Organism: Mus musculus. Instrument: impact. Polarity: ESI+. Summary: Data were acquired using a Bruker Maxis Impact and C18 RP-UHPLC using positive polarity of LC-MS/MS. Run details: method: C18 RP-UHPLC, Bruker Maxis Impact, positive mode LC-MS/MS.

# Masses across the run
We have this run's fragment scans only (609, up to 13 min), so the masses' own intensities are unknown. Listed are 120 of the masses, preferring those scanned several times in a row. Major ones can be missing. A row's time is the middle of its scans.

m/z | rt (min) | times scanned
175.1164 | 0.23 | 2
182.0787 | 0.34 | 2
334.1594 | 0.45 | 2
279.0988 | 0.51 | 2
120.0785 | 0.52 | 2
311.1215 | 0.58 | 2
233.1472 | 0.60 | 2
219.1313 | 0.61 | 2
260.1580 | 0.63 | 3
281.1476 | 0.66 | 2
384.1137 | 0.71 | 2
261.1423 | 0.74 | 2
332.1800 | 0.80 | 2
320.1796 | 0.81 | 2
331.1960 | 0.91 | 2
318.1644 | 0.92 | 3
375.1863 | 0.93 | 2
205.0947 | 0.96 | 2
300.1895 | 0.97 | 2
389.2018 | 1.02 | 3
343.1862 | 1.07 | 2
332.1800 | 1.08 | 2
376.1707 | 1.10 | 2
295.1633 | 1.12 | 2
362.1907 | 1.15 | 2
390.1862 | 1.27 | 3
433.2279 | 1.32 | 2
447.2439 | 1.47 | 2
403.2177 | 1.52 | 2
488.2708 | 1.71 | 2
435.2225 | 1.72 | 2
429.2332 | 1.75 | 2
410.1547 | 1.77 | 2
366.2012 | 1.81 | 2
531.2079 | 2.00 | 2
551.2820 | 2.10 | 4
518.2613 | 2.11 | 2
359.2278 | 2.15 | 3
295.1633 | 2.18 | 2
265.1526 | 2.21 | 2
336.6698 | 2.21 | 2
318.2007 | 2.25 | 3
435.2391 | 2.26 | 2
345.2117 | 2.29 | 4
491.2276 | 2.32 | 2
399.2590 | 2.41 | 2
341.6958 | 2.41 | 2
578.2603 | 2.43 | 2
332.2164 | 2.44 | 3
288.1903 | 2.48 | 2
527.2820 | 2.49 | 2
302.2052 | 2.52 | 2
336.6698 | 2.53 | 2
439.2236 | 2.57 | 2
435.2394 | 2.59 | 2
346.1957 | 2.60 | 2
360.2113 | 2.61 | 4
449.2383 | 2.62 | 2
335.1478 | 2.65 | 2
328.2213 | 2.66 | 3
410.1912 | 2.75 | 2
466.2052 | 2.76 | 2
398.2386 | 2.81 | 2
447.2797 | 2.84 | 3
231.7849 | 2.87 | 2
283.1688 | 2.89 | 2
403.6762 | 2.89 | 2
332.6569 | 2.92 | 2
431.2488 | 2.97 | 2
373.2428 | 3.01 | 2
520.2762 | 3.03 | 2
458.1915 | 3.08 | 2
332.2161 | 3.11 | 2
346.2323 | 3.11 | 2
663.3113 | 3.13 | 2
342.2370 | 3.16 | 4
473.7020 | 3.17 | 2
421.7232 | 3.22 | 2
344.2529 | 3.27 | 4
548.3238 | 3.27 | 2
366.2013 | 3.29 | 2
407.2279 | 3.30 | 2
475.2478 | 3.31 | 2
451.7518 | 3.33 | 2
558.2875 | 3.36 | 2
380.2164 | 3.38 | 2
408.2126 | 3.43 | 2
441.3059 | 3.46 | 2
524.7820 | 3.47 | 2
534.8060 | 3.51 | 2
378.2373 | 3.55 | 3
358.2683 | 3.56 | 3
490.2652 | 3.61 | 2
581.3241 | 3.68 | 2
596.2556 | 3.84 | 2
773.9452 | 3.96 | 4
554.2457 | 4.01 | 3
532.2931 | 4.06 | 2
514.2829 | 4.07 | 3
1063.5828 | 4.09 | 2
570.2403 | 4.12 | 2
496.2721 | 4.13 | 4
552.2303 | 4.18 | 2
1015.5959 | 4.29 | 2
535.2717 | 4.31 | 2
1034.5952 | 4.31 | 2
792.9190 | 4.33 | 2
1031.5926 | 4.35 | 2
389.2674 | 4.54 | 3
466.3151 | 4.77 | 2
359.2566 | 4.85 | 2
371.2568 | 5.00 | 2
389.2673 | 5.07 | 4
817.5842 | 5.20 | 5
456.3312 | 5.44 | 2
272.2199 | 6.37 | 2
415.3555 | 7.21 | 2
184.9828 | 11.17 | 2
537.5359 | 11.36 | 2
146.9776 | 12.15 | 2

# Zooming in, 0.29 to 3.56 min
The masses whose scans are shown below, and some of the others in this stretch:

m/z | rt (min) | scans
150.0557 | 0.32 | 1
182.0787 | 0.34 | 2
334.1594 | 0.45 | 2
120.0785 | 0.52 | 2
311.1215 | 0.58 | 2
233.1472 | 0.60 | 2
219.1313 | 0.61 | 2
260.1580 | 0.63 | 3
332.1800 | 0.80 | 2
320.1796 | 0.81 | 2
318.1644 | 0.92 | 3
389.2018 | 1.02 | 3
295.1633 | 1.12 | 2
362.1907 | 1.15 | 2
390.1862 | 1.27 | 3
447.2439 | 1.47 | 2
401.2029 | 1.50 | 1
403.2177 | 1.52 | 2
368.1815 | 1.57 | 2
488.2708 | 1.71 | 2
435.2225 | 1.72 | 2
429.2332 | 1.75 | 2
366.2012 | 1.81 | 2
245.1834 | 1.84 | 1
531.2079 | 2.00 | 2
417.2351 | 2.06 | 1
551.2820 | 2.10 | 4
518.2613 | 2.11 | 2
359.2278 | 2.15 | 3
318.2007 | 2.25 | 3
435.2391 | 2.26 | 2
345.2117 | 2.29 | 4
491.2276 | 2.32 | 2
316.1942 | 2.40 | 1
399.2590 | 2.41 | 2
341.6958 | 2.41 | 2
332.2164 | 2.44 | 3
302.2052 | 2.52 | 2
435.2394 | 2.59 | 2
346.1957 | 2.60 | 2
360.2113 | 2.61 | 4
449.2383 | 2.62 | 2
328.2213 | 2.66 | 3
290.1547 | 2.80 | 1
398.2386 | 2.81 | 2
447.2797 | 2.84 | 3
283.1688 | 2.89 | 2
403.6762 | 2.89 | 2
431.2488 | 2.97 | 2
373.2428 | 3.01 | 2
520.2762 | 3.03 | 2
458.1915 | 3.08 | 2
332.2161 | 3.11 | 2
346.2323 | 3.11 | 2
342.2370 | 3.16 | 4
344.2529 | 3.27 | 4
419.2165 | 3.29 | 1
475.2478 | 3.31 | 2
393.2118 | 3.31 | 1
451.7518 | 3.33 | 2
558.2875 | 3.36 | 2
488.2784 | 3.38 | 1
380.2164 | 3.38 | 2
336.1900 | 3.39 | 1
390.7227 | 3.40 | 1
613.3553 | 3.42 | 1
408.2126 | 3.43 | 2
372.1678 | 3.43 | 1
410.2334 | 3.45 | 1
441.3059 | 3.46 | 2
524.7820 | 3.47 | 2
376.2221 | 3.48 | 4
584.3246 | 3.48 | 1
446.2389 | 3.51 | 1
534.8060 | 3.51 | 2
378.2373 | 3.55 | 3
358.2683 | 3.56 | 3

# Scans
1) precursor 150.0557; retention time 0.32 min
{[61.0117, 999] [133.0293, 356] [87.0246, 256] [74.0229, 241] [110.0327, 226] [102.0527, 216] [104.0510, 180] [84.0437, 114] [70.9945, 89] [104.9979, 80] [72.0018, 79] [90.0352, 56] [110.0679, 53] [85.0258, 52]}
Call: Best ion formula, uncertain: C8H8NO2+. Possibly formed in the source. Some main peaks are unassigned, so the spectrum may be mixed.

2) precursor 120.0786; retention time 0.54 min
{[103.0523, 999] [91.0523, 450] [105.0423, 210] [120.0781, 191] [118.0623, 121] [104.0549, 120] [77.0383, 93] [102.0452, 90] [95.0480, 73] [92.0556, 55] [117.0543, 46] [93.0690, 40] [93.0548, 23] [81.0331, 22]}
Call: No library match. No confident formula. Precursor loses NH3 to 103.0523. By mass alone: 77.0383 C6H5+.

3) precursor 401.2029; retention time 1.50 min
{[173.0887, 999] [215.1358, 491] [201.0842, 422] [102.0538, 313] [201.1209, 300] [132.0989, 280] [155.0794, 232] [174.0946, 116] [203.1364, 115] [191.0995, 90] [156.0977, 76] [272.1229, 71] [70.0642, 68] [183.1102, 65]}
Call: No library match. No confident formula. By mass alone: 102.0538 C4H8NO2+, 70.0642 C4H8N+.

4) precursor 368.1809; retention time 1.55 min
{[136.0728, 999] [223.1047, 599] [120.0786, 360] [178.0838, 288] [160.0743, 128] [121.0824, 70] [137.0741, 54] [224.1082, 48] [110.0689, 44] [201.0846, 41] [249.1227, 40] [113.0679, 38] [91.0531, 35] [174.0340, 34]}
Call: Likely formula C17H25N3O6 ([M+H]+, ion C17H26N3O6+).
Annotated peaks: 223.1047 C11H15N2O3+ | 201.0846 C8H13N2O4+ | 178.0838 C10H12NO2+ | 160.0743 C10H10NO+ | 110.0689 C5H8N3+
Candidates for C17H25N3O6 [M+H]+, with the chance of each: Ser-Tyr-Val, CC(C)C(NC(=O)C(Cc1ccc(O)cc1)NC(=O)C(N)CO)C(=O)O, p=46% | Tyr-Ser-Val, CC(C)C(NC(=O)C(CO)NC(=O)C(N)Cc1ccc(O)cc1)C(=O)O, p=30% | something else, p=24%

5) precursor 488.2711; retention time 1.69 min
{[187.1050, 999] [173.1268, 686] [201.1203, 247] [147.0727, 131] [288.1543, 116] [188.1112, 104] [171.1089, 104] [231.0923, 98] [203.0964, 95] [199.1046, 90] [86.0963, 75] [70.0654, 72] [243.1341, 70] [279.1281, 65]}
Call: Likely formula C21H37N5O8 ([M+H]+, ion C21H38N5O8+). Likely class: Polypeptides.
Annotated peaks: 243.1341 C16H19O2+ | 231.0923 C4H15N4O7+ | 201.1203 C9H17N2O3+ | 199.1046 C9H15N2O3+ | 187.1050 C8H15N2O3+ | 173.1268 C8H17N2O2+ | 86.0963 C5H12N+ | 70.0654 C4H8N+

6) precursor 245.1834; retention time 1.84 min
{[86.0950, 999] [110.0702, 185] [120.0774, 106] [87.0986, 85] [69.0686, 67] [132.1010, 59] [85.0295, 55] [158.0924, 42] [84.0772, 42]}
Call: Likely H-Ile-Leu-OH, CCC(C)C(N)C(=O)NC(CC(C)C)C(=O)O or a close isomer (C12H24N2O3, [M+H]+). Likely class: Carboxylic acids and derivatives.
Annotated peaks: 132.1010 C6H14NO2+ | 86.0950 C5H12N+ | 69.0686 C5H9+

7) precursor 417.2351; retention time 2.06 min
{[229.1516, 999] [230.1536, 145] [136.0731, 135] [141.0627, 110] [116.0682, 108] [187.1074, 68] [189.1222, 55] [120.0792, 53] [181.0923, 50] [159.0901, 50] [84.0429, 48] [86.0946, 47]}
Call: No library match. No confident formula. By mass alone: 116.0682 C5H10NO2+.

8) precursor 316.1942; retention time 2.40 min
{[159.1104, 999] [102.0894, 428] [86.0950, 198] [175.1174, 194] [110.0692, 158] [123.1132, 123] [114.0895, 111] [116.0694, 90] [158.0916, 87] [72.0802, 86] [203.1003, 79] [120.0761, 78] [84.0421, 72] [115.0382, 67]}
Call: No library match. No confident formula. By mass alone: 116.0694 C5H10NO2+, 115.0382 C5H7O3+, 86.0950 C5H12N+, 72.0802 C4H10N+. Commonly read as 86.0950 (leucine or isoleucine immonium), though other structures fit.

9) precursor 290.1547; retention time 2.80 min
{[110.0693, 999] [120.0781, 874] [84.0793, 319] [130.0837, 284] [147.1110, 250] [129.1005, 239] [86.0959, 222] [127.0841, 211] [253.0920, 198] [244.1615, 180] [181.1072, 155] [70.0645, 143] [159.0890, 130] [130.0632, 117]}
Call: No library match. No confident formula. By mass alone: 130.0632 C9H8N+, 86.0959 C5H12N+, 84.0793 C5H10N+, 70.0645 C4H8N+. Commonly read as 86.0959 (leucine or isoleucine immonium), 84.0793 (lysine or pipecolate immonium), though other structures fit.

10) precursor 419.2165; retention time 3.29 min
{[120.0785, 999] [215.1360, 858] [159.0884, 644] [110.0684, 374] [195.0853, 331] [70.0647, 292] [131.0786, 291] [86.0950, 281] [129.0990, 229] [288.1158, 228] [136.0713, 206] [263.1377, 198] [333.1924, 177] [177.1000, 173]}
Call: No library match. No confident formula. By mass alone: 86.0950 C5H12N+, 70.0647 C4H8N+. Commonly read as 86.0950 (leucine or isoleucine immonium), 70.0647 (proline immonium), though other structures fit.

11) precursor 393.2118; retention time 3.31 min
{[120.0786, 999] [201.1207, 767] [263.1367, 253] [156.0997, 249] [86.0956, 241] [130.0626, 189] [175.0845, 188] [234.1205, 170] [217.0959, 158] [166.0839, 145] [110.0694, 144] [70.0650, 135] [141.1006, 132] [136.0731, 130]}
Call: Likely formula C19H28N4O5 ([M+H]+, ion C19H29N4O5+). Likely class: Polypeptides.
Annotated peaks: 263.1367 C14H19N2O3+ | 234.1205 C12H16N3O2+ | 217.0959 C12H13N2O2+ | 201.1207 C9H17N2O3+ | 175.0845 C10H11N2O+ | 166.0839 C9H12NO2+ | 156.0997 C8H14NO2+ | 141.1006 C7H13N2O+ | 130.0626 C9H8N+ | 110.0694 C5H8N3+ | 86.0956 C5H12N+ | 70.0650 C4H8N+

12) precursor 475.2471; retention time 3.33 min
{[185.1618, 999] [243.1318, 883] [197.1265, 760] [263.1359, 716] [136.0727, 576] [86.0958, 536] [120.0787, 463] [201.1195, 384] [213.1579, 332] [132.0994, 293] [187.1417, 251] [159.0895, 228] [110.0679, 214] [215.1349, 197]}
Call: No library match. No confident formula. By mass alone: 159.0895 C10H11N2+, 86.0958 C5H12N+. Commonly read as 159.0895 (tryptophan immonium), 86.0958 (leucine or isoleucine immonium), though other structures fit.

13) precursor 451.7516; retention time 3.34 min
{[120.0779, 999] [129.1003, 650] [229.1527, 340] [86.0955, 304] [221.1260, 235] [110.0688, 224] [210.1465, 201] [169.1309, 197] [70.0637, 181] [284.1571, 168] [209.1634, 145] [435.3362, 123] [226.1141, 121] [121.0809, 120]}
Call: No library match. No confident formula. By mass alone: 86.0955 C5H12N+, 70.0637 C4H8N+. Commonly read as 86.0955 (leucine or isoleucine immonium), 70.0637 (proline immonium), though other structures fit.

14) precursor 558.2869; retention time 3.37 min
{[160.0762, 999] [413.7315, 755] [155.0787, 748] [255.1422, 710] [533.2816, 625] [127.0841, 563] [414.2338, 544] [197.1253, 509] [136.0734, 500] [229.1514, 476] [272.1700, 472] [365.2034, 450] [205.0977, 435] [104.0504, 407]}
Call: Likely formula C26H41N5O7 ([M+Na]+, ion C26H41N5NaO7+). Likely class: Polypeptides. This ion alone may not settle the call.
Annotated peaks: 155.0787 C7H11N2O2+ | 127.0841 C6H11N2O+

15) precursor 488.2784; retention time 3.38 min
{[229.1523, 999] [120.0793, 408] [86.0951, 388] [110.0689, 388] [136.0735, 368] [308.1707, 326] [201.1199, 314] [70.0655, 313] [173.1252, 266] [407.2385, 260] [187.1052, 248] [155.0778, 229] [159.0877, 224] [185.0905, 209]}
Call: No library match. No confident formula. By mass alone: 86.0951 C5H12N+, 70.0655 C4H8N+. Commonly read as 86.0951 (leucine or isoleucine immonium), 70.0655 (proline immonium), though other structures fit.

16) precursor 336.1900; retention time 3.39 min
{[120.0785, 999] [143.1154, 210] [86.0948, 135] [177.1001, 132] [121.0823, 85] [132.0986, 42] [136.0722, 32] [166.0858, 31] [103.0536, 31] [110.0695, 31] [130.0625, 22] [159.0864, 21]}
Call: Tentatively Gly-Leu-Phe, CC(C)CC(NC(=O)CN)C(=O)NC(Cc1ccccc1)C(=O)O or a related isomer (C17H25N3O4, [M+H]+).
Annotated peaks: 177.1001 C10H13N2O+ | 143.1154 C7H15N2O+ | 86.0948 C5H12N+
Candidates for C17H25N3O4 [M+H]+, with the chance of each: Gly-Leu-Phe, CC(C)CC(NC(=O)CN)C(=O)NC(Cc1ccccc1)C(=O)O, p=20% | Leu-Gly-Phe, CC(C)CC(N)C(=O)NCC(=O)NC(Cc1ccccc1)C(=O)O, p=6% | Gly-Ile-Phe, CCC(C)C(NC(=O)CN)C(=O)NC(Cc1ccccc1)C(=O)O, p=6% | Gly-Phe-Leu, CC(C)CC(NC(=O)C(Cc1ccccc1)NC(=O)CN)C(=O)O, p=3% | something else, p=65%

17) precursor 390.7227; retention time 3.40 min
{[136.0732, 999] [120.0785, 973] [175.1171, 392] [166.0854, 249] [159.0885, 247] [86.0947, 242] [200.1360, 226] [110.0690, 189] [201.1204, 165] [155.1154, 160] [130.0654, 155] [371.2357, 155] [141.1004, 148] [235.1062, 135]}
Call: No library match. No confident formula. By mass alone: 86.0947 C5H12N+. Commonly read as 86.0947 (leucine or isoleucine immonium), though other structures fit.

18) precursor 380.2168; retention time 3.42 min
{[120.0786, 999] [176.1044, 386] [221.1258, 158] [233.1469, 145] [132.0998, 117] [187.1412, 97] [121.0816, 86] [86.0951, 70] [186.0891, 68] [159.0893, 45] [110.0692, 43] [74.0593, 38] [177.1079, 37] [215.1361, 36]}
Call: Tentatively Phe-Leu-Thr, CC(C)CC(NC(=O)C(N)Cc1ccccc1)C(=O)NC(C(=O)O)C(C)O or a related isomer (C19H29N3O5, [M+H]+).
Annotated peaks: 233.1469 C10H21N2O4+ | 221.1258 C12H17N2O2+ | 187.1412 C9H19N2O2+ | 186.0891 C12H12NO+ | 176.1044 C11H14NO+ | 159.0893 C10H11N2+ | 132.0998 C6H14NO2+ | 110.0692 C5H8N3+ | 86.0951 C5H12N+

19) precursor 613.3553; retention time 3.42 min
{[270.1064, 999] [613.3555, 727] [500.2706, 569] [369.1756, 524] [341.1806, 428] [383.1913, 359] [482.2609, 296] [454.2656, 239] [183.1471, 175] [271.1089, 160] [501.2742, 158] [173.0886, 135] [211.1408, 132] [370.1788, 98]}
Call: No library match. No confident formula.

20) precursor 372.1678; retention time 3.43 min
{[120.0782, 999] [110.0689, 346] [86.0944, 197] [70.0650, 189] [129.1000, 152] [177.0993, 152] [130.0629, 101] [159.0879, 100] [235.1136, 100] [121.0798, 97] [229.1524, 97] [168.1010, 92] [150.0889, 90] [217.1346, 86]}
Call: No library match. No confident formula. By mass alone: 86.0944 C5H12N+, 70.0650 C4H8N+. Commonly read as 86.0944 (leucine or isoleucine immonium), 70.0650 (proline immonium), though other structures fit.

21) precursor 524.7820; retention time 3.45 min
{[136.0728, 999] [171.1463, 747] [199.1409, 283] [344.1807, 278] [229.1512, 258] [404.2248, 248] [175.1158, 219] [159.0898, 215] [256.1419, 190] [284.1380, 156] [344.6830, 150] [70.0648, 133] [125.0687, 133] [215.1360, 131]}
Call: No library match. No confident formula. By mass alone: 70.0648 C4H8N+.

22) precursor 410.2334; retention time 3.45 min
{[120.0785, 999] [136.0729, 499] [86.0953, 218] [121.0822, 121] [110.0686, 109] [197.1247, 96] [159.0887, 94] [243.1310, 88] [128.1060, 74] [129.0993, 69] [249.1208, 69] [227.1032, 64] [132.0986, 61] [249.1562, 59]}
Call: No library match. No confident formula. By mass alone: 86.0953 C5H12N+. Commonly read as 86.0953 (leucine or isoleucine immonium), though other structures fit.

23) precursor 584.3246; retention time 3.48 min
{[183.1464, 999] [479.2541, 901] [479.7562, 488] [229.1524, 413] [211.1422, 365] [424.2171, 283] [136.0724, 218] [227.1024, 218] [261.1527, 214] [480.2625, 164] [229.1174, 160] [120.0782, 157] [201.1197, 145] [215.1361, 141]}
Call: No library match. No confident formula.

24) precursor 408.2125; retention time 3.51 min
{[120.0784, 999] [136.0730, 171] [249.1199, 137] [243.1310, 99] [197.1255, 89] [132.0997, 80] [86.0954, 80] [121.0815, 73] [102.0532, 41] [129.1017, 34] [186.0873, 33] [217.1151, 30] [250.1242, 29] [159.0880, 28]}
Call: Likely formula C20H29N3O6 ([M+H]+, ion C20H30N3O6+). Likely class: Polypeptides.
Annotated peaks: 249.1199 C13H17N2O3+ | 243.1310 C11H19N2O4+ | 197.1255 C10H17N2O2+ | 132.0997 C6H14NO2+ | 102.0532 C4H8NO2+ | 86.0954 C5H12N+

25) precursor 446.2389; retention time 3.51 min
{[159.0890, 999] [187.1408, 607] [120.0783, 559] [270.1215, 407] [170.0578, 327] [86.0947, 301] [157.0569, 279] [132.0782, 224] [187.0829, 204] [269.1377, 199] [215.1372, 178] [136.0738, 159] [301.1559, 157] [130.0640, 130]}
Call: Tentatively CCC(C)C(NC(=O)C(N)CCC(N)=O)C(=O)NC(Cc1c[nH]c2ccccc12)C(=O)O or a related isomer (C22H31N5O5, [M+H]+).
Annotated peaks: 270.1215 C15H16N3O2+ | 269.1377 C15H17N4O+ | 215.1372 C10H19N2O3+ | 170.0578 C11H8NO+ | 159.0890 C10H11N2+ | 132.0782 C9H10N+ | 130.0640 C9H8N+ | 86.0947 C5H12N+

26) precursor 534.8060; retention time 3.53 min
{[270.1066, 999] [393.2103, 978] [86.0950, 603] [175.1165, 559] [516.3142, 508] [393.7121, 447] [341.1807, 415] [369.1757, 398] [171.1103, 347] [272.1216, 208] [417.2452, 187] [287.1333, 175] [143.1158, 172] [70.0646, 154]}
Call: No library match. No confident formula. By mass alone: 86.0950 C5H12N+, 70.0646 C4H8N+. Commonly read as 86.0950 (leucine or isoleucine immonium), 70.0646 (proline immonium), though other structures fit.

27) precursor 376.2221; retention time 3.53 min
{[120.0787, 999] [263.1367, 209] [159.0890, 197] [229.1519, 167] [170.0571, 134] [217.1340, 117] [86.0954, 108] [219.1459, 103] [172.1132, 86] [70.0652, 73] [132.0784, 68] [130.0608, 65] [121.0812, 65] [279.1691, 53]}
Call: Likely formula C20H29N3O4 ([M+H]+, ion C20H30N3O4+).
Annotated peaks: 263.1367 C14H19N2O3+ | 229.1519 C11H21N2O3+ | 219.1459 C13H19N2O+ | 170.0571 C11H8NO+ | 159.0890 C10H11N2+ | 132.0784 C9H10N+ | 86.0954 C5H12N+ | 70.0652 C4H8N+

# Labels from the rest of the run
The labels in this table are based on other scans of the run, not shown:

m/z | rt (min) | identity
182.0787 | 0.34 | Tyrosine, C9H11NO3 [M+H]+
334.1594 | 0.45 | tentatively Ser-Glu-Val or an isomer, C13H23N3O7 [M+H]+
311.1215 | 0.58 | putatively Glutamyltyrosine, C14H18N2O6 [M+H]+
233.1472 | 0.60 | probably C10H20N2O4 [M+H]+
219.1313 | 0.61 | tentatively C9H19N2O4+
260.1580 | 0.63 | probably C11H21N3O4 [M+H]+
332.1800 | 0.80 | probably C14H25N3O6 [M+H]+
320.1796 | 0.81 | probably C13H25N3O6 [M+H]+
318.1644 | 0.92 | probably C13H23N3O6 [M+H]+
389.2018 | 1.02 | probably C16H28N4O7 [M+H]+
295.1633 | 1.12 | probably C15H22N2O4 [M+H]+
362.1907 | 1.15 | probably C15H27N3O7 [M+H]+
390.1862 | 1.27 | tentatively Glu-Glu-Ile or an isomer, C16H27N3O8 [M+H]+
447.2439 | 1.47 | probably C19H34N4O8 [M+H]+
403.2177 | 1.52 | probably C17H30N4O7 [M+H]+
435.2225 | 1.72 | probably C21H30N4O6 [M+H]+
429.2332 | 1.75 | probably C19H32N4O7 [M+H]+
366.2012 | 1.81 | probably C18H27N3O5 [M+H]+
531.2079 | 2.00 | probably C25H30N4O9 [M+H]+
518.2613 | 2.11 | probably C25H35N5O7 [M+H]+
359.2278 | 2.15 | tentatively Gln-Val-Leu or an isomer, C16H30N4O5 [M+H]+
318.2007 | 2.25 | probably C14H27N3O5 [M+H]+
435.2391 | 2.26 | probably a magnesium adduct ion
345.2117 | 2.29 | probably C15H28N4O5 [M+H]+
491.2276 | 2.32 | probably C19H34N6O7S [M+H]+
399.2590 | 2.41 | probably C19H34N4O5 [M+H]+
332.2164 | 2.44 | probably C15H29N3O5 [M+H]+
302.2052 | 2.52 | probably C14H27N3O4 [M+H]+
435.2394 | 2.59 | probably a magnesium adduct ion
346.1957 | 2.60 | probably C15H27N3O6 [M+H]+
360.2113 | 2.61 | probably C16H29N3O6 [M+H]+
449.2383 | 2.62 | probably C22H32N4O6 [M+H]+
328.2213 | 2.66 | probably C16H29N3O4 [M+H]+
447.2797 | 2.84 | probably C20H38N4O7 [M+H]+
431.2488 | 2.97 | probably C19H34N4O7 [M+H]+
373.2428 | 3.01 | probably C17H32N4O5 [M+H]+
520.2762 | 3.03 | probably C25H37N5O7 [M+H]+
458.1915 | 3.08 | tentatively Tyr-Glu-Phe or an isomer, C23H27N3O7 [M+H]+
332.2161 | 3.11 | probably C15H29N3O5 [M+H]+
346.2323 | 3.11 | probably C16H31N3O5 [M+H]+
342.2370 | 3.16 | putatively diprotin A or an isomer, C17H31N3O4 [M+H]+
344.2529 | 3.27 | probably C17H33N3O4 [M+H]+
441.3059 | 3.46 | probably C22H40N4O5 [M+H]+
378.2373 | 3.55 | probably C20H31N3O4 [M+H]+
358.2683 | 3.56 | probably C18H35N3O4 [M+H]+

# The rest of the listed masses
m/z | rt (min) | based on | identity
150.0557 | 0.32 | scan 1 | tentatively C8H8NO2+ (the spectrum may be mixed)
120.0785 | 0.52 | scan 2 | unlabelled
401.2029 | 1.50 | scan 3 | unlabelled
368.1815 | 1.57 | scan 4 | probably C17H25N3O6 [M+H]+
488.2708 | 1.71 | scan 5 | probably C21H37N5O8 [M+H]+
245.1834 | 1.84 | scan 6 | likely H-Ile-Leu-OH or an isomer, C12H24N2O3 [M+H]+
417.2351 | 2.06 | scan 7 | unlabelled
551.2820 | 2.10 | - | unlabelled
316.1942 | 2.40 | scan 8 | unlabelled
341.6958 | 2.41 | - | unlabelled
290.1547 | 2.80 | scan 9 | unlabelled
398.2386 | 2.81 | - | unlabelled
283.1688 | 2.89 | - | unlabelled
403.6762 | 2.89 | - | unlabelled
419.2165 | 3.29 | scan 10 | unlabelled
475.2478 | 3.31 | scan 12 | unlabelled
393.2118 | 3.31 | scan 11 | probably C19H28N4O5 [M+H]+
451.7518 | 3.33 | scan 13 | unlabelled
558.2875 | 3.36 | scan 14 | probably C26H41N5O7 [M+Na]+
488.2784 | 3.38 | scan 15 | unlabelled
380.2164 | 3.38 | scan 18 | tentatively Phe-Leu-Thr or an isomer, C19H29N3O5 [M+H]+
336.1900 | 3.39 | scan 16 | tentatively Gly-Leu-Phe or an isomer, C17H25N3O4 [M+H]+
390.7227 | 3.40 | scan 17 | unlabelled
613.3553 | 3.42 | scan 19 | unlabelled
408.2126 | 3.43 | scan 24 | probably C20H29N3O6 [M+H]+
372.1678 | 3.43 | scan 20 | unlabelled
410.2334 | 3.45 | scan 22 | unlabelled
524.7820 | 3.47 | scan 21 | unlabelled
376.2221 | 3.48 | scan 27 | probably C20H29N3O4 [M+H]+
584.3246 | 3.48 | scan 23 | unlabelled
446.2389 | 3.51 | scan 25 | tentatively CCC(C)C(NC(=O)C(N)CCC(N)=O)C(=O)NC(Cc1c[nH]c2ccccc12)C(=O)O or an isomer, C22H31N5O5 [M+H]+
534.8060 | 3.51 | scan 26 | unlabelled